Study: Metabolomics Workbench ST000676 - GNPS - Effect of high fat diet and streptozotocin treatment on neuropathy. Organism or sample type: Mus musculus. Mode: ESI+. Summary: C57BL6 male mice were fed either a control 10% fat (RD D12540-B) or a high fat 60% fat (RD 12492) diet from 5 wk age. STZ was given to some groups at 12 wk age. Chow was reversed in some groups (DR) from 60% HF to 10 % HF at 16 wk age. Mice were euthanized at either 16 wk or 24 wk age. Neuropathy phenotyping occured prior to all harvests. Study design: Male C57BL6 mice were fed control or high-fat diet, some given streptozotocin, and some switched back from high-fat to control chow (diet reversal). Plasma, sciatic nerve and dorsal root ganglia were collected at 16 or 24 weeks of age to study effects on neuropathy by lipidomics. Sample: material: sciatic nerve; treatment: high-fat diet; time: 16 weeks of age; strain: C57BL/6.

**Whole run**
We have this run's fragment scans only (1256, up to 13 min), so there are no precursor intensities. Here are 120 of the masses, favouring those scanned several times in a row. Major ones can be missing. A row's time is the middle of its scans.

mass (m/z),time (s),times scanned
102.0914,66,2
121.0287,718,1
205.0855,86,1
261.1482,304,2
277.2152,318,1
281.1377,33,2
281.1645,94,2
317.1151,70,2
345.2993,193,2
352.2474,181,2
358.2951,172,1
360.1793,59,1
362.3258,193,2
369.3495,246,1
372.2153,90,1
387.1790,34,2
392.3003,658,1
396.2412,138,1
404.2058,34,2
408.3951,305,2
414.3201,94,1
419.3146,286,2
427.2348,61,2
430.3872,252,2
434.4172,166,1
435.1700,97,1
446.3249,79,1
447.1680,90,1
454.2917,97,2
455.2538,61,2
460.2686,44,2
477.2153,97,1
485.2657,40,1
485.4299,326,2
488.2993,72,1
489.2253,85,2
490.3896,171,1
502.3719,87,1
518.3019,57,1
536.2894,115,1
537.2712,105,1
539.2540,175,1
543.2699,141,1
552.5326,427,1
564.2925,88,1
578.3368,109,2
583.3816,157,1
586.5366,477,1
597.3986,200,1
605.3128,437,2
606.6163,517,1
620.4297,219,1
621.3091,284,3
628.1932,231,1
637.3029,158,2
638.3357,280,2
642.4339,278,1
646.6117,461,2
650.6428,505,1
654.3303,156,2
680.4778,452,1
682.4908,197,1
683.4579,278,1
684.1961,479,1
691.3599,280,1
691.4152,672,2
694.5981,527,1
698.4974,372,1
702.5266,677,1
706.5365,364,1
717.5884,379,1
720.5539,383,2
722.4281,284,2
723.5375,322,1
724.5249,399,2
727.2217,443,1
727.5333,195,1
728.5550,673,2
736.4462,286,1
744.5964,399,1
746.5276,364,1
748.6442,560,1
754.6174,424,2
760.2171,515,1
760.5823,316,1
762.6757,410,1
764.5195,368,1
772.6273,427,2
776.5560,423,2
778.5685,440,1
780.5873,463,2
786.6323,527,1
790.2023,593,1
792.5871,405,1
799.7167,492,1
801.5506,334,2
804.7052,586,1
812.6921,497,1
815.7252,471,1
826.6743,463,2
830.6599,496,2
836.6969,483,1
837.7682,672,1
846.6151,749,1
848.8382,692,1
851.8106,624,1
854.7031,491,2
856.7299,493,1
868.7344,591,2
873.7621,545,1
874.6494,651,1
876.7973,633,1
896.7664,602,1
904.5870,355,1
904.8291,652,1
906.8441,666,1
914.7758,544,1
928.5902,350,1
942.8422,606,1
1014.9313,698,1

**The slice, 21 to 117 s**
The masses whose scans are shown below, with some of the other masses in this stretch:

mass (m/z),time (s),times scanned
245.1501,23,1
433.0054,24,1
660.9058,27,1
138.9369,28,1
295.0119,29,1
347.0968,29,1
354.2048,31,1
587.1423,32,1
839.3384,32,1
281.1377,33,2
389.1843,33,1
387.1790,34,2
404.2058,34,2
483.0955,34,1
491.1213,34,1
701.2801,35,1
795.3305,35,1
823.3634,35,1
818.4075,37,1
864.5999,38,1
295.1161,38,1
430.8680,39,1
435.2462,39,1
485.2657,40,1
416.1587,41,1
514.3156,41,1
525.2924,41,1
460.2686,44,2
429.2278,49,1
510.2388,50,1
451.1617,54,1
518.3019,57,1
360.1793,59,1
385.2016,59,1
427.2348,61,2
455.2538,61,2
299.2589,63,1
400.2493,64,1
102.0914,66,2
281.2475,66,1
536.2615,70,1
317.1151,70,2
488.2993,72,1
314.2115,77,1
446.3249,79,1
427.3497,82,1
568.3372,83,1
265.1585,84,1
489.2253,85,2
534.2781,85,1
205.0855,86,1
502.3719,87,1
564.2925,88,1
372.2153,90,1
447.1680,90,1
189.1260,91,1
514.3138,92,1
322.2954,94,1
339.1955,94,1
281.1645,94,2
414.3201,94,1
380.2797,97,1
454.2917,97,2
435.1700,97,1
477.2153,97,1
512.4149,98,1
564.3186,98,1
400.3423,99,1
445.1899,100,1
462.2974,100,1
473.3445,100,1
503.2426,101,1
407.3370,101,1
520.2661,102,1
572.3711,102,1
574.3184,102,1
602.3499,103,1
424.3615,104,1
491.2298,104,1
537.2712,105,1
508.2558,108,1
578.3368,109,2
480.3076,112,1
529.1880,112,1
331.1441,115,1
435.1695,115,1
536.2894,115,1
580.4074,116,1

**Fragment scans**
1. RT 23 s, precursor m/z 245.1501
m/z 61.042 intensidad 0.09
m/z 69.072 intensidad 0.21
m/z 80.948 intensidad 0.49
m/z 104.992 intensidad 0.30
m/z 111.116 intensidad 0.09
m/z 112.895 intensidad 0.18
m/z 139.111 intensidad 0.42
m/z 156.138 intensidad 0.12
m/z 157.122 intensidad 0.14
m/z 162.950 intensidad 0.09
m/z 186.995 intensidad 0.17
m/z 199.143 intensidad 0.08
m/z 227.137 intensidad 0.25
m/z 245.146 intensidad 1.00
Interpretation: Fragments with one fitting formula: 111.116 C8H15+.

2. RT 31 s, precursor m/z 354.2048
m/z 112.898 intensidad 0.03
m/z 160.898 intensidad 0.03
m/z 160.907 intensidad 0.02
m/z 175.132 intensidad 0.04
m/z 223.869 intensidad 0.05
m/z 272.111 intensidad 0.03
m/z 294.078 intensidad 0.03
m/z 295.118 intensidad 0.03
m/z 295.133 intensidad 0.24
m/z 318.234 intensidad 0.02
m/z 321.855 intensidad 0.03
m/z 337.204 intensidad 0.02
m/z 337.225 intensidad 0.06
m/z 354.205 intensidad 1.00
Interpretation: Tentative composition C22H28NO3+.

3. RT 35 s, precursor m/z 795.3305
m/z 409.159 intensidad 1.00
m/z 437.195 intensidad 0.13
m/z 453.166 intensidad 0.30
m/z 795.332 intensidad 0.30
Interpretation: Ion formula C44H52NaO12+; adduct and structure open. (p = 0.96).
Peak formulas, by exact mass: m/z 453.166 C27H26NaO5+; m/z 795.332 precursor

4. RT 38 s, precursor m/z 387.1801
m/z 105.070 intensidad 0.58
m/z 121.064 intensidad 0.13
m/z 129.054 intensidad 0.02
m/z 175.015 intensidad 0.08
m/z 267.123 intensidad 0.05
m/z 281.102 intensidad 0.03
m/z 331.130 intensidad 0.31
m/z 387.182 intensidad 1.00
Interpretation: Tentatively Cc1ccc(C2OC3COC(c4ccc(C)cc4)OC3C(C(O)CO)O2)cc1 (C22H26O6, [M+H]+). (p = 0.51).
Ranked candidates for C22H26O6 [M+H]+: Cc1ccc(C2OC3COC(c4ccc(C)cc4)OC3C(C(O)CO)O2)cc1, p=0.51; Cc1ccc(C2OCC(C(O)C(O)C3COC(c4ccc(C)cc4)O3)O2)cc1, p=0.05; other, p=0.44
Peak formulas, by exact mass: m/z 105.070 C8H9+; m/z 121.064 C8H9O+; m/z 129.054 C6H9O3+; m/z 267.123 C14H19O5+ (loss of C8H8O); m/z 281.102 C14H17O6+ (loss of C8H10); m/z 387.182 precursor

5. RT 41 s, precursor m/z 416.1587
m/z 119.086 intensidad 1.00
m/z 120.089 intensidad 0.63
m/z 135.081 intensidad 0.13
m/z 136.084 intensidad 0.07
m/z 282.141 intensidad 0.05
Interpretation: Formula candidates: C24H22N3O4+, score 0.39. Fragments with one fitting formula: 135.081 C9H11O+, 119.086 C9H11+.

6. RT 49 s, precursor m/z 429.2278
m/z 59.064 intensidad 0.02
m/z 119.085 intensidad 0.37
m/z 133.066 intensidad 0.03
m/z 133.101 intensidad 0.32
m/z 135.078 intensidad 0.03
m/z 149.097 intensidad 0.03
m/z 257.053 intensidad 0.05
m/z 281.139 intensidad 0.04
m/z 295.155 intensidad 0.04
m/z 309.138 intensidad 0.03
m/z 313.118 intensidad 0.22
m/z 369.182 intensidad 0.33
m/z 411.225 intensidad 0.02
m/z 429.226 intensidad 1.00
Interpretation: Tentative composition C25H33O6+. A better scan would help confirm this. (p = 0.72).
Peak formulas, by exact mass: m/z 119.085 C9H11+; m/z 133.101 C10H13+; m/z 281.139 C15H21O5+ (loss of C10H12O); m/z 295.155 C16H23O5+ (loss of C9H10O); m/z 429.226 precursor

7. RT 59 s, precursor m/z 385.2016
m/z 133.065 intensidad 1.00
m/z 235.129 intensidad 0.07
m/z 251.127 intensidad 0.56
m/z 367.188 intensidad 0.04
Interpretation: C23H29O5+; most likely C23H28O5 as [M+H]+. No structure assigned. (p = 0.86).
Peak formulas, by exact mass: m/z 133.065 C9H9O+; m/z 251.127 C14H19O4+ (loss of C9H10O); m/z 367.188 C23H27O4+ (loss of H2O)

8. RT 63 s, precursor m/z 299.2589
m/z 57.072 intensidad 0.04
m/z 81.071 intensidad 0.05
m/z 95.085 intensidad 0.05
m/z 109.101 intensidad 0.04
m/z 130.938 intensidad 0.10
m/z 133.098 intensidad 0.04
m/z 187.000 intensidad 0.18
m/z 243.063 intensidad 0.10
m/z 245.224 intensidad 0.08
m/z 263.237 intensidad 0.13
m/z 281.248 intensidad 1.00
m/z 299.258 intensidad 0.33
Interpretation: C18H35O3+; most likely C18H34O3 as [M+H]+. No structure assigned. (p = 0.95). Class: Fatty Acyls.
Ranked candidates for C18H34O3 [M+H]+: 10-Oxooctadecanoic acid, CCCCCCCCC(=O)CCCCCCCCC(=O)O, p=0.16; FA 18:1+1O, CCCCCCCCC1OC1CCCCCCCC(=O)O, p=0.07; 9-Oxooctadecanoic acid, CCCCCCCCCC(=O)CCCCCCCC(=O)O, p=0.04; 8-oxo-octadecanoic acid, CCCCCCCCCCC(=O)CCCCCCC(=O)O, p=0.04; other, p=0.69
Peak formulas, by exact mass: m/z 81.071 C6H9+; m/z 95.085 C7H11+; m/z 109.101 C8H13+ (loss of C10H22O3); m/z 263.237 C18H31O+ (loss of 2 H2O); m/z 281.248 C18H33O2+ (loss of H2O); m/z 299.258 precursor

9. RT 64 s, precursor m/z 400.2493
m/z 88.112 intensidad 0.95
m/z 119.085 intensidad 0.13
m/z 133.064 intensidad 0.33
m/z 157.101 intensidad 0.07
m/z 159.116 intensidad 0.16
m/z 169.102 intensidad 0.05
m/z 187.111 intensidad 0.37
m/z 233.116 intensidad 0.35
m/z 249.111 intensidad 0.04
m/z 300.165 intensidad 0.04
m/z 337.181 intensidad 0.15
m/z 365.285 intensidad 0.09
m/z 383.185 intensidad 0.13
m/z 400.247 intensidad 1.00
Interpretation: Formula candidates: C21H38NO4S+, score 0.46; C24H34NO4+, score 0.17. Fragments with one fitting formula: 169.102 C13H13+, 159.116 C12H15+, 157.101 C12H13+, 119.085 C9H11+, 88.112 C5H14N+.

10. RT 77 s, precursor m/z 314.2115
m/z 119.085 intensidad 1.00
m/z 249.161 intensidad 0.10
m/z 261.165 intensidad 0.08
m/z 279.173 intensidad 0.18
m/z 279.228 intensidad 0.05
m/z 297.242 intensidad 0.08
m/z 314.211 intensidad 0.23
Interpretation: C20H28NO2+; most likely C20H24O2 as [M+NH4]+. No structure assigned. (p = 0.79).
Peak formulas, by exact mass: m/z 119.085 C9H11+ (loss of C11H17NO2); m/z 261.165 C20H21+ (loss of 2 H2O + NH3); m/z 279.173 C20H23O+ (loss of H2O + NH3); m/z 314.211 precursor

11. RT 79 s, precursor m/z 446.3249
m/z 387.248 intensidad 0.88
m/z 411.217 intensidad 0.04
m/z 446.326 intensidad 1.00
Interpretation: Probably CAR 18:2, C25H45NO4, as [M+Na]+. (p = 0.72).
Peak formulas, by exact mass: m/z 387.248 C22H36NaO4+ (loss of C3H9N); m/z 446.326 precursor

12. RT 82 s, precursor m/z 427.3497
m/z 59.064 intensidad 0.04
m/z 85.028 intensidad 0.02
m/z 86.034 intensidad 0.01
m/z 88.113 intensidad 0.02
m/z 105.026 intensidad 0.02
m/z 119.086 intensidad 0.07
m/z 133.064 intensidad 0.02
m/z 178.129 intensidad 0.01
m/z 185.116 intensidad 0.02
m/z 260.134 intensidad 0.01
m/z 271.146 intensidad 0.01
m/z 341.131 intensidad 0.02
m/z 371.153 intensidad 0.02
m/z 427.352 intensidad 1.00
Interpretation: Fragments with one fitting formula: 119.086 C9H11+, 88.113 C5H14N+, 85.028 C4H5O2+.

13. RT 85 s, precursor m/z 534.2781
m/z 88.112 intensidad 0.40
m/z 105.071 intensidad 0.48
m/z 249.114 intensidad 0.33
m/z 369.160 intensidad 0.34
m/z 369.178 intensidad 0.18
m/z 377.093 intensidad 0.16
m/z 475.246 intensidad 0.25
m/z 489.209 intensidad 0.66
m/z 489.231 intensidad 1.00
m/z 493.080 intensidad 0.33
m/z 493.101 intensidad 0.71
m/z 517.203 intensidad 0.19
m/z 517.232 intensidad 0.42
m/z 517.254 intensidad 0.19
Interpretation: Neutral losses: NH3 to 517.254. Fragments with one fitting formula: 105.071 C8H9+, 88.112 C5H14N+.

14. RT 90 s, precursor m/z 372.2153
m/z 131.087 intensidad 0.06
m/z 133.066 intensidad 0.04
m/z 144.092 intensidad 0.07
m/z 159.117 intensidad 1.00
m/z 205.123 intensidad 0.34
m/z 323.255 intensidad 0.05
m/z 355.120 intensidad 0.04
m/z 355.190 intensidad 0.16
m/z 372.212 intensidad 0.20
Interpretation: C22H30NO4+; most likely C22H26O4 as [M+NH4]+. No structure assigned. (p = 0.93).
Peak formulas, by exact mass: m/z 159.117 C12H15+; m/z 205.123 C13H17O2+ (loss of C9H13NO2); m/z 355.190 C22H27O4+ (loss of NH3); m/z 372.212 precursor

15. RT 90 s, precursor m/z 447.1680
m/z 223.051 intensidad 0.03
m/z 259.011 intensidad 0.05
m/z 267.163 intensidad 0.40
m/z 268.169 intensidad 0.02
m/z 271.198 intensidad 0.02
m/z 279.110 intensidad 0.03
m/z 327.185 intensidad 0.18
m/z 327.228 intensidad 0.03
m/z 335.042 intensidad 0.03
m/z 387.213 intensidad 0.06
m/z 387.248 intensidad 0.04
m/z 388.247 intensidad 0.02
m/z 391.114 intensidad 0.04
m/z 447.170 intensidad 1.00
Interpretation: Formula candidates: C21H27N4O5S+, score 0.12.

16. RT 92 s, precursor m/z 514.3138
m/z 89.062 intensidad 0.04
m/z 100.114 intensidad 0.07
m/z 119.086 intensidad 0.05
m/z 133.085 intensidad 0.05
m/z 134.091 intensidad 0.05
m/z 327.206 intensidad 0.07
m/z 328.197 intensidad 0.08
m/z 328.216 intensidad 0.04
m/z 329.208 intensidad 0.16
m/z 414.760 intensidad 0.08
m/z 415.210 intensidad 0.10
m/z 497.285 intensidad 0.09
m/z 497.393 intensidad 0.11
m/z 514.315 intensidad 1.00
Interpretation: Fragments with one fitting formula: 119.086 C9H11+.

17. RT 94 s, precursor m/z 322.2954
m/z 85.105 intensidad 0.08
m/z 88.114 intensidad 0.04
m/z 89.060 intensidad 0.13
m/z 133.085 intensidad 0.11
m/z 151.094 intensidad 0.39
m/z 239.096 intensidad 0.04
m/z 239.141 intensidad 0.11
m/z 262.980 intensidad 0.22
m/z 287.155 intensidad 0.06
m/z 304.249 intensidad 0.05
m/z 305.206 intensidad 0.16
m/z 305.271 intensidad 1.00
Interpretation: Neutral losses: NH3 to 305.271. Fragments with one fitting formula: 89.060 C4H9O2+.

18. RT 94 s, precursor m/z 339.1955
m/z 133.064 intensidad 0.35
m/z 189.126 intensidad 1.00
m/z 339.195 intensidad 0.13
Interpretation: Ion formula C22H27O3+; adduct and structure open. (p = 0.99).
Peak formulas, by exact mass: m/z 133.064 C9H9O+; m/z 189.126 C13H17O+ (loss of C9H10O2); m/z 339.195 precursor

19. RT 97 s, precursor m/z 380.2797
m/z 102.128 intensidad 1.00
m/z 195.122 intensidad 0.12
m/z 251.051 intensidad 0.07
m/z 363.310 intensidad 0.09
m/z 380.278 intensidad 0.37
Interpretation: Formula candidates: C22H38NO4+, score 0.20. Fragments with one fitting formula: 102.128 C6H16N+.

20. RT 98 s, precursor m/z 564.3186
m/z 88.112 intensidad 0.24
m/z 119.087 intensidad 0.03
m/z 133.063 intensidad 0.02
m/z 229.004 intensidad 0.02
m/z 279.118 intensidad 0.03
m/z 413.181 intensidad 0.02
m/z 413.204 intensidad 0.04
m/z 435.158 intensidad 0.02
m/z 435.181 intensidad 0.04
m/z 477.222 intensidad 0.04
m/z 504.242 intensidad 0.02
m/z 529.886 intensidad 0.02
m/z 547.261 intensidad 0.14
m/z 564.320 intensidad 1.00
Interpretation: Fragments with one fitting formula: 119.087 C9H11+, 88.112 C5H14N+.

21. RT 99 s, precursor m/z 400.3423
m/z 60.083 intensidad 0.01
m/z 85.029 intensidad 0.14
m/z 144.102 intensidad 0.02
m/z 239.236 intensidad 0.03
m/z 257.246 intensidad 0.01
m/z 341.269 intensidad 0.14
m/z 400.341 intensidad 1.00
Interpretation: Ion formula C23H46NO4+; adduct and structure open. (p = 1.00). Class: Fatty Acyls.
Peak formulas, by exact mass: m/z 85.029 C4H5O2+; m/z 144.102 C7H14NO2+; m/z 239.236 C16H31O+ (loss of C7H15NO3); m/z 257.246 C16H33O2+ (loss of C7H13NO2); m/z 341.269 C20H37O4+ (loss of C3H9N); m/z 400.341 precursor

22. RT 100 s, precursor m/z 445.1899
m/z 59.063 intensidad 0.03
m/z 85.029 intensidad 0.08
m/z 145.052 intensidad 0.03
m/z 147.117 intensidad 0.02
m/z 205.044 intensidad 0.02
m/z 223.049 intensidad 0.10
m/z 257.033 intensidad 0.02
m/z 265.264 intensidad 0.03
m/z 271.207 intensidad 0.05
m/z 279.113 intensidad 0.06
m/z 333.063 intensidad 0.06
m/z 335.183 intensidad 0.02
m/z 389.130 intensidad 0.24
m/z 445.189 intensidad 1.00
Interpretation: Formula candidates: C22H29N4O4S+, score 0.10. Neutral losses: C4H8 to 389.130. Fragments with one fitting formula: 147.117 C11H15+, 85.029 C4H5O2+.

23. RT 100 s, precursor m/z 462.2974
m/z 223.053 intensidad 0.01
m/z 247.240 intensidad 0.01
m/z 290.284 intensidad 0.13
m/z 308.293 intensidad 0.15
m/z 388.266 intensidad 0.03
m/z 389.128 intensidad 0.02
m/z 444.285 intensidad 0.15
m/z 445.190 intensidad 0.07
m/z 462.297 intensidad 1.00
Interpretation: Formula candidates: C25H40N3O5+, score 0.08.

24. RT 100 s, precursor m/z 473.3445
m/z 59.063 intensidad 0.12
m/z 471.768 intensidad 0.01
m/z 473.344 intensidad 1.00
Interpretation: Ion formula C24H50NaO7+; adduct and structure open. This ion alone may not settle the call.

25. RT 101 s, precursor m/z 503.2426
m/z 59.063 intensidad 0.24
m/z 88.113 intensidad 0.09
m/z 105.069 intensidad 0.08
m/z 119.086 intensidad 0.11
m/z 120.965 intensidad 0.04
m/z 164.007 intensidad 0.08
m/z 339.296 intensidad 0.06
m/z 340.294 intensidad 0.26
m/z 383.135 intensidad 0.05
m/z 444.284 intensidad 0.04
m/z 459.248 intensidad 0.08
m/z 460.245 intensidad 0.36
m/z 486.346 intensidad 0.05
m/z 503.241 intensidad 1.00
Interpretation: Fragments with one fitting formula: 119.086 C9H11+, 88.113 C5H14N+.

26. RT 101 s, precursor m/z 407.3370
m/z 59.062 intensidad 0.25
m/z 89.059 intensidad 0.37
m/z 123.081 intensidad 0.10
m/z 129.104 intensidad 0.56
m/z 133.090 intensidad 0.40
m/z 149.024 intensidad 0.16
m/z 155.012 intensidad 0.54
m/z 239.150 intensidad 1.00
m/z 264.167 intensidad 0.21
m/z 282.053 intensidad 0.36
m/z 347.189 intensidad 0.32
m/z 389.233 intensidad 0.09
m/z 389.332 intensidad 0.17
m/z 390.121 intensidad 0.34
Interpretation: Fragments with one fitting formula: 123.081 C8H11O+, 89.059 C4H9O2+. Possible markers: 89.059 (polyethylene glycol unit).

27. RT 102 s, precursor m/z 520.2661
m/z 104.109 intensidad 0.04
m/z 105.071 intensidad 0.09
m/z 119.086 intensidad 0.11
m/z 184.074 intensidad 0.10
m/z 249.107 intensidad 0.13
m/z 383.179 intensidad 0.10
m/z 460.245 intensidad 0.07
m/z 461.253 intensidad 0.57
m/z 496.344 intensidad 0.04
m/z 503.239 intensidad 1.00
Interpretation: Tentative composition C31H38NO6+. (p = 0.58).
Peak formulas, by exact mass: m/z 105.071 C8H9+; m/z 119.086 C9H11+; m/z 460.245 C29H34NO4+ (loss of C2H4O2); m/z 461.253 C29H35NO4+•; m/z 503.239 C31H35O6+ (loss of NH3)

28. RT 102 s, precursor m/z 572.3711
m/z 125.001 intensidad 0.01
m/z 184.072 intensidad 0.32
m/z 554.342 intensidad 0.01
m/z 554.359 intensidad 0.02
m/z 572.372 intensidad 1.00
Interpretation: Tentative composition C30H55NO7P+. (p = 0.65). Class: Glycerophospholipids.
Peak formulas, by exact mass: m/z 125.001 C2H6O4P+; m/z 184.072 C5H15NO4P+; m/z 554.359 C30H53NO6P+ (loss of H2O); m/z 572.372 precursor

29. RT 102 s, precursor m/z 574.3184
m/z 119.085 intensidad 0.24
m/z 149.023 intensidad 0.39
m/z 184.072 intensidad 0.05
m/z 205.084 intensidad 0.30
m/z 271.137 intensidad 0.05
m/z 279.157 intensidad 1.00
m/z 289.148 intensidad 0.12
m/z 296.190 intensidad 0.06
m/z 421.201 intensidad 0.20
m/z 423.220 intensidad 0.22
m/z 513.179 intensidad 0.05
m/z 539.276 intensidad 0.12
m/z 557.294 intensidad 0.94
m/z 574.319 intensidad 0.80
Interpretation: Formula candidates: C32H48NO6S+, score 0.32. Neutral losses: NH3 to 557.294. Fragments with one fitting formula: 119.085 C9H11+.

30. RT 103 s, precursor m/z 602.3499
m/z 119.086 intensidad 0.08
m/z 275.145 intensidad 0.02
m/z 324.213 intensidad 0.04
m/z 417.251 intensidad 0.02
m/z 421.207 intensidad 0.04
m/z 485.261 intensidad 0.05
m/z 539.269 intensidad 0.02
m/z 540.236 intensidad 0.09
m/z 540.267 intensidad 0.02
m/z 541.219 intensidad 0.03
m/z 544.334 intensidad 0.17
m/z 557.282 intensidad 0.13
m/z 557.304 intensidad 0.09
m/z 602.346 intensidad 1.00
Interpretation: Fragments with one fitting formula: 119.086 C9H11+.

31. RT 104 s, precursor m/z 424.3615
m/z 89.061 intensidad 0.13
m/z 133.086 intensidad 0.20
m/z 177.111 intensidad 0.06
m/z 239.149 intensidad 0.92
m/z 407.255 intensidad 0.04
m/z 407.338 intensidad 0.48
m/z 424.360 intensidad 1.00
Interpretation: Likely Laureth-5, CCCCCCCCCCCCOCCOCCOCCOCCOCCO or a close isomer (C22H46O6, [M+NH4]+). (p = 0.78). Class: Organooxygen compounds.
Peak formulas, by exact mass: m/z 239.149 C10H23O6+ (loss of C12H27N); m/z 407.338 C22H47O6+ (loss of NH3); m/z 424.360 precursor

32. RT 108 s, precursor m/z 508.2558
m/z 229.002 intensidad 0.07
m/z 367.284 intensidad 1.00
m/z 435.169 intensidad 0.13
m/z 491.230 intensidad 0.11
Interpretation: Formula candidates: C23H44NO7P2+, score 0.19. Neutral losses: NH3 to 491.230.

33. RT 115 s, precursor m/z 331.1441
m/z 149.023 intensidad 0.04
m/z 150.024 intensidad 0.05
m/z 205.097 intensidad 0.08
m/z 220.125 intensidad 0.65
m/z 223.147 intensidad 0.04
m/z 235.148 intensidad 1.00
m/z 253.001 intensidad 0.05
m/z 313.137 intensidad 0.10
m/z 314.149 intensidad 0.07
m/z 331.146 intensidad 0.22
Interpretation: Formula candidates: C20H24ClO2+, score 0.49.

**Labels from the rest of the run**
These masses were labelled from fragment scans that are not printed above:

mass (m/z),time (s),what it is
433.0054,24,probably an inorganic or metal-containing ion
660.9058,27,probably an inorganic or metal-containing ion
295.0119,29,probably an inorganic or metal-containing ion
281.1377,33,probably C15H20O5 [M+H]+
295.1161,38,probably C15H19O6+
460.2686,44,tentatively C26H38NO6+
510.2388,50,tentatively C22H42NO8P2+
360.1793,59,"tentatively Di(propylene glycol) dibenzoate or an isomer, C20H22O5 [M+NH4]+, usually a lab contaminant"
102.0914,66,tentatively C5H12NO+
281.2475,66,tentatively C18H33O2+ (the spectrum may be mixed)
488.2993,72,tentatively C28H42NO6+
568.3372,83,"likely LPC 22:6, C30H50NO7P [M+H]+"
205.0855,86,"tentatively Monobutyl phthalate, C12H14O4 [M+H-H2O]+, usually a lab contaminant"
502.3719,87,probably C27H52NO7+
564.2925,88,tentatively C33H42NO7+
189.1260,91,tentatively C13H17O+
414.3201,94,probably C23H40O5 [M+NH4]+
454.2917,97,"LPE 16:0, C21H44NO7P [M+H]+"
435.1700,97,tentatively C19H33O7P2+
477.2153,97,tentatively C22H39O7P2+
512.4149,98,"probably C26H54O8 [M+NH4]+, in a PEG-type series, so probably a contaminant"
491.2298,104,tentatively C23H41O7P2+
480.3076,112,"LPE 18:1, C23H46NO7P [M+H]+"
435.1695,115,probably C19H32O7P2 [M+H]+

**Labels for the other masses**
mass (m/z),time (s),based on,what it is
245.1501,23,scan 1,unknown
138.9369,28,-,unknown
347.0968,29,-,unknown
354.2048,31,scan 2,tentatively C22H28NO3+
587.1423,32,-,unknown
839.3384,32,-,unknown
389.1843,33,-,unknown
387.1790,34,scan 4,"tentatively Cc1ccc(C2OC3COC(c4ccc(C)cc4)OC3C(C(O)CO)O2)cc1, C22H26O6 [M+H]+"
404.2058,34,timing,probably [M+NH4]+ of the molecule that gives 387.1790 (C22H26O6)
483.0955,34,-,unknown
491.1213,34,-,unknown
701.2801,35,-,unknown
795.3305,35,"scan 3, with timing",probably [2M+Na]+ of the molecule that gives 387.1790 (C22H26O6)
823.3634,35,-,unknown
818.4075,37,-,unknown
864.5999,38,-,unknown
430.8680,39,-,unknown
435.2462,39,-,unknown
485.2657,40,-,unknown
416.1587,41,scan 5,unknown
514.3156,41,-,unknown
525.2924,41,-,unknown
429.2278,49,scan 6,tentatively C25H33O6+
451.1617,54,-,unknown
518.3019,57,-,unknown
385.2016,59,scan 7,probably C23H28O5 [M+H]+
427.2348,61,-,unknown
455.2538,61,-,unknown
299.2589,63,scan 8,probably C18H34O3 [M+H]+
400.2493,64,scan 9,unknown
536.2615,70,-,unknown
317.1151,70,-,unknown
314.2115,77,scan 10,probably C20H24O2 [M+NH4]+
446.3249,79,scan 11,"likely CAR 18:2, C25H45NO4 [M+Na]+"
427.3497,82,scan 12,unknown
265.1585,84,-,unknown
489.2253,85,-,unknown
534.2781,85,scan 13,unknown
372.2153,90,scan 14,probably C22H26O4 [M+NH4]+
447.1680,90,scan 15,unknown
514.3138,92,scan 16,unknown
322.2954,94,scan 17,unknown
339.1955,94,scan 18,C22H27O3+
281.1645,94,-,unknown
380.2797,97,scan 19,unknown
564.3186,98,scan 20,unknown
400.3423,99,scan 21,C23H46NO4+
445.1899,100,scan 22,unknown
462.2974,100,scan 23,unknown
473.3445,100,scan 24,probably C24H50NaO7+
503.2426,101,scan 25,unknown
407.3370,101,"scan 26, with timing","probably [M+H]+ of the molecule that gives 424.3615 (likely Laureth-5 or an isomer), usually a lab contaminant"
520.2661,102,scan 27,tentatively C31H38NO6+
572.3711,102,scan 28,tentatively C30H55NO7P+
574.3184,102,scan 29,unknown
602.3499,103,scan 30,unknown
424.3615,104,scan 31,"likely Laureth-5 or an isomer, C22H46O6 [M+NH4]+, usually a lab contaminant"
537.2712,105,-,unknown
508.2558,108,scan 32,unknown
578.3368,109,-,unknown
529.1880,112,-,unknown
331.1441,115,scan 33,unknown
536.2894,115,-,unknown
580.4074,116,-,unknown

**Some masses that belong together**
- At 34 s, 3 masses probably come from one molecule, tentatively Cc1ccc(C2OC3COC(c4ccc(C)cc4)OC3C(C(O)CO)O2)cc1 (C22H26O6): 387.1790 [M+H]+, 404.2058 [M+NH4]+ and 795.3305 [2M+Na]+.
- At 104 s, 2 masses probably come from one molecule, likely Laureth-5 or an isomer (C22H46O6), usually a lab contaminant: 424.3615 [M+NH4]+ and 407.3370 [M+H]+.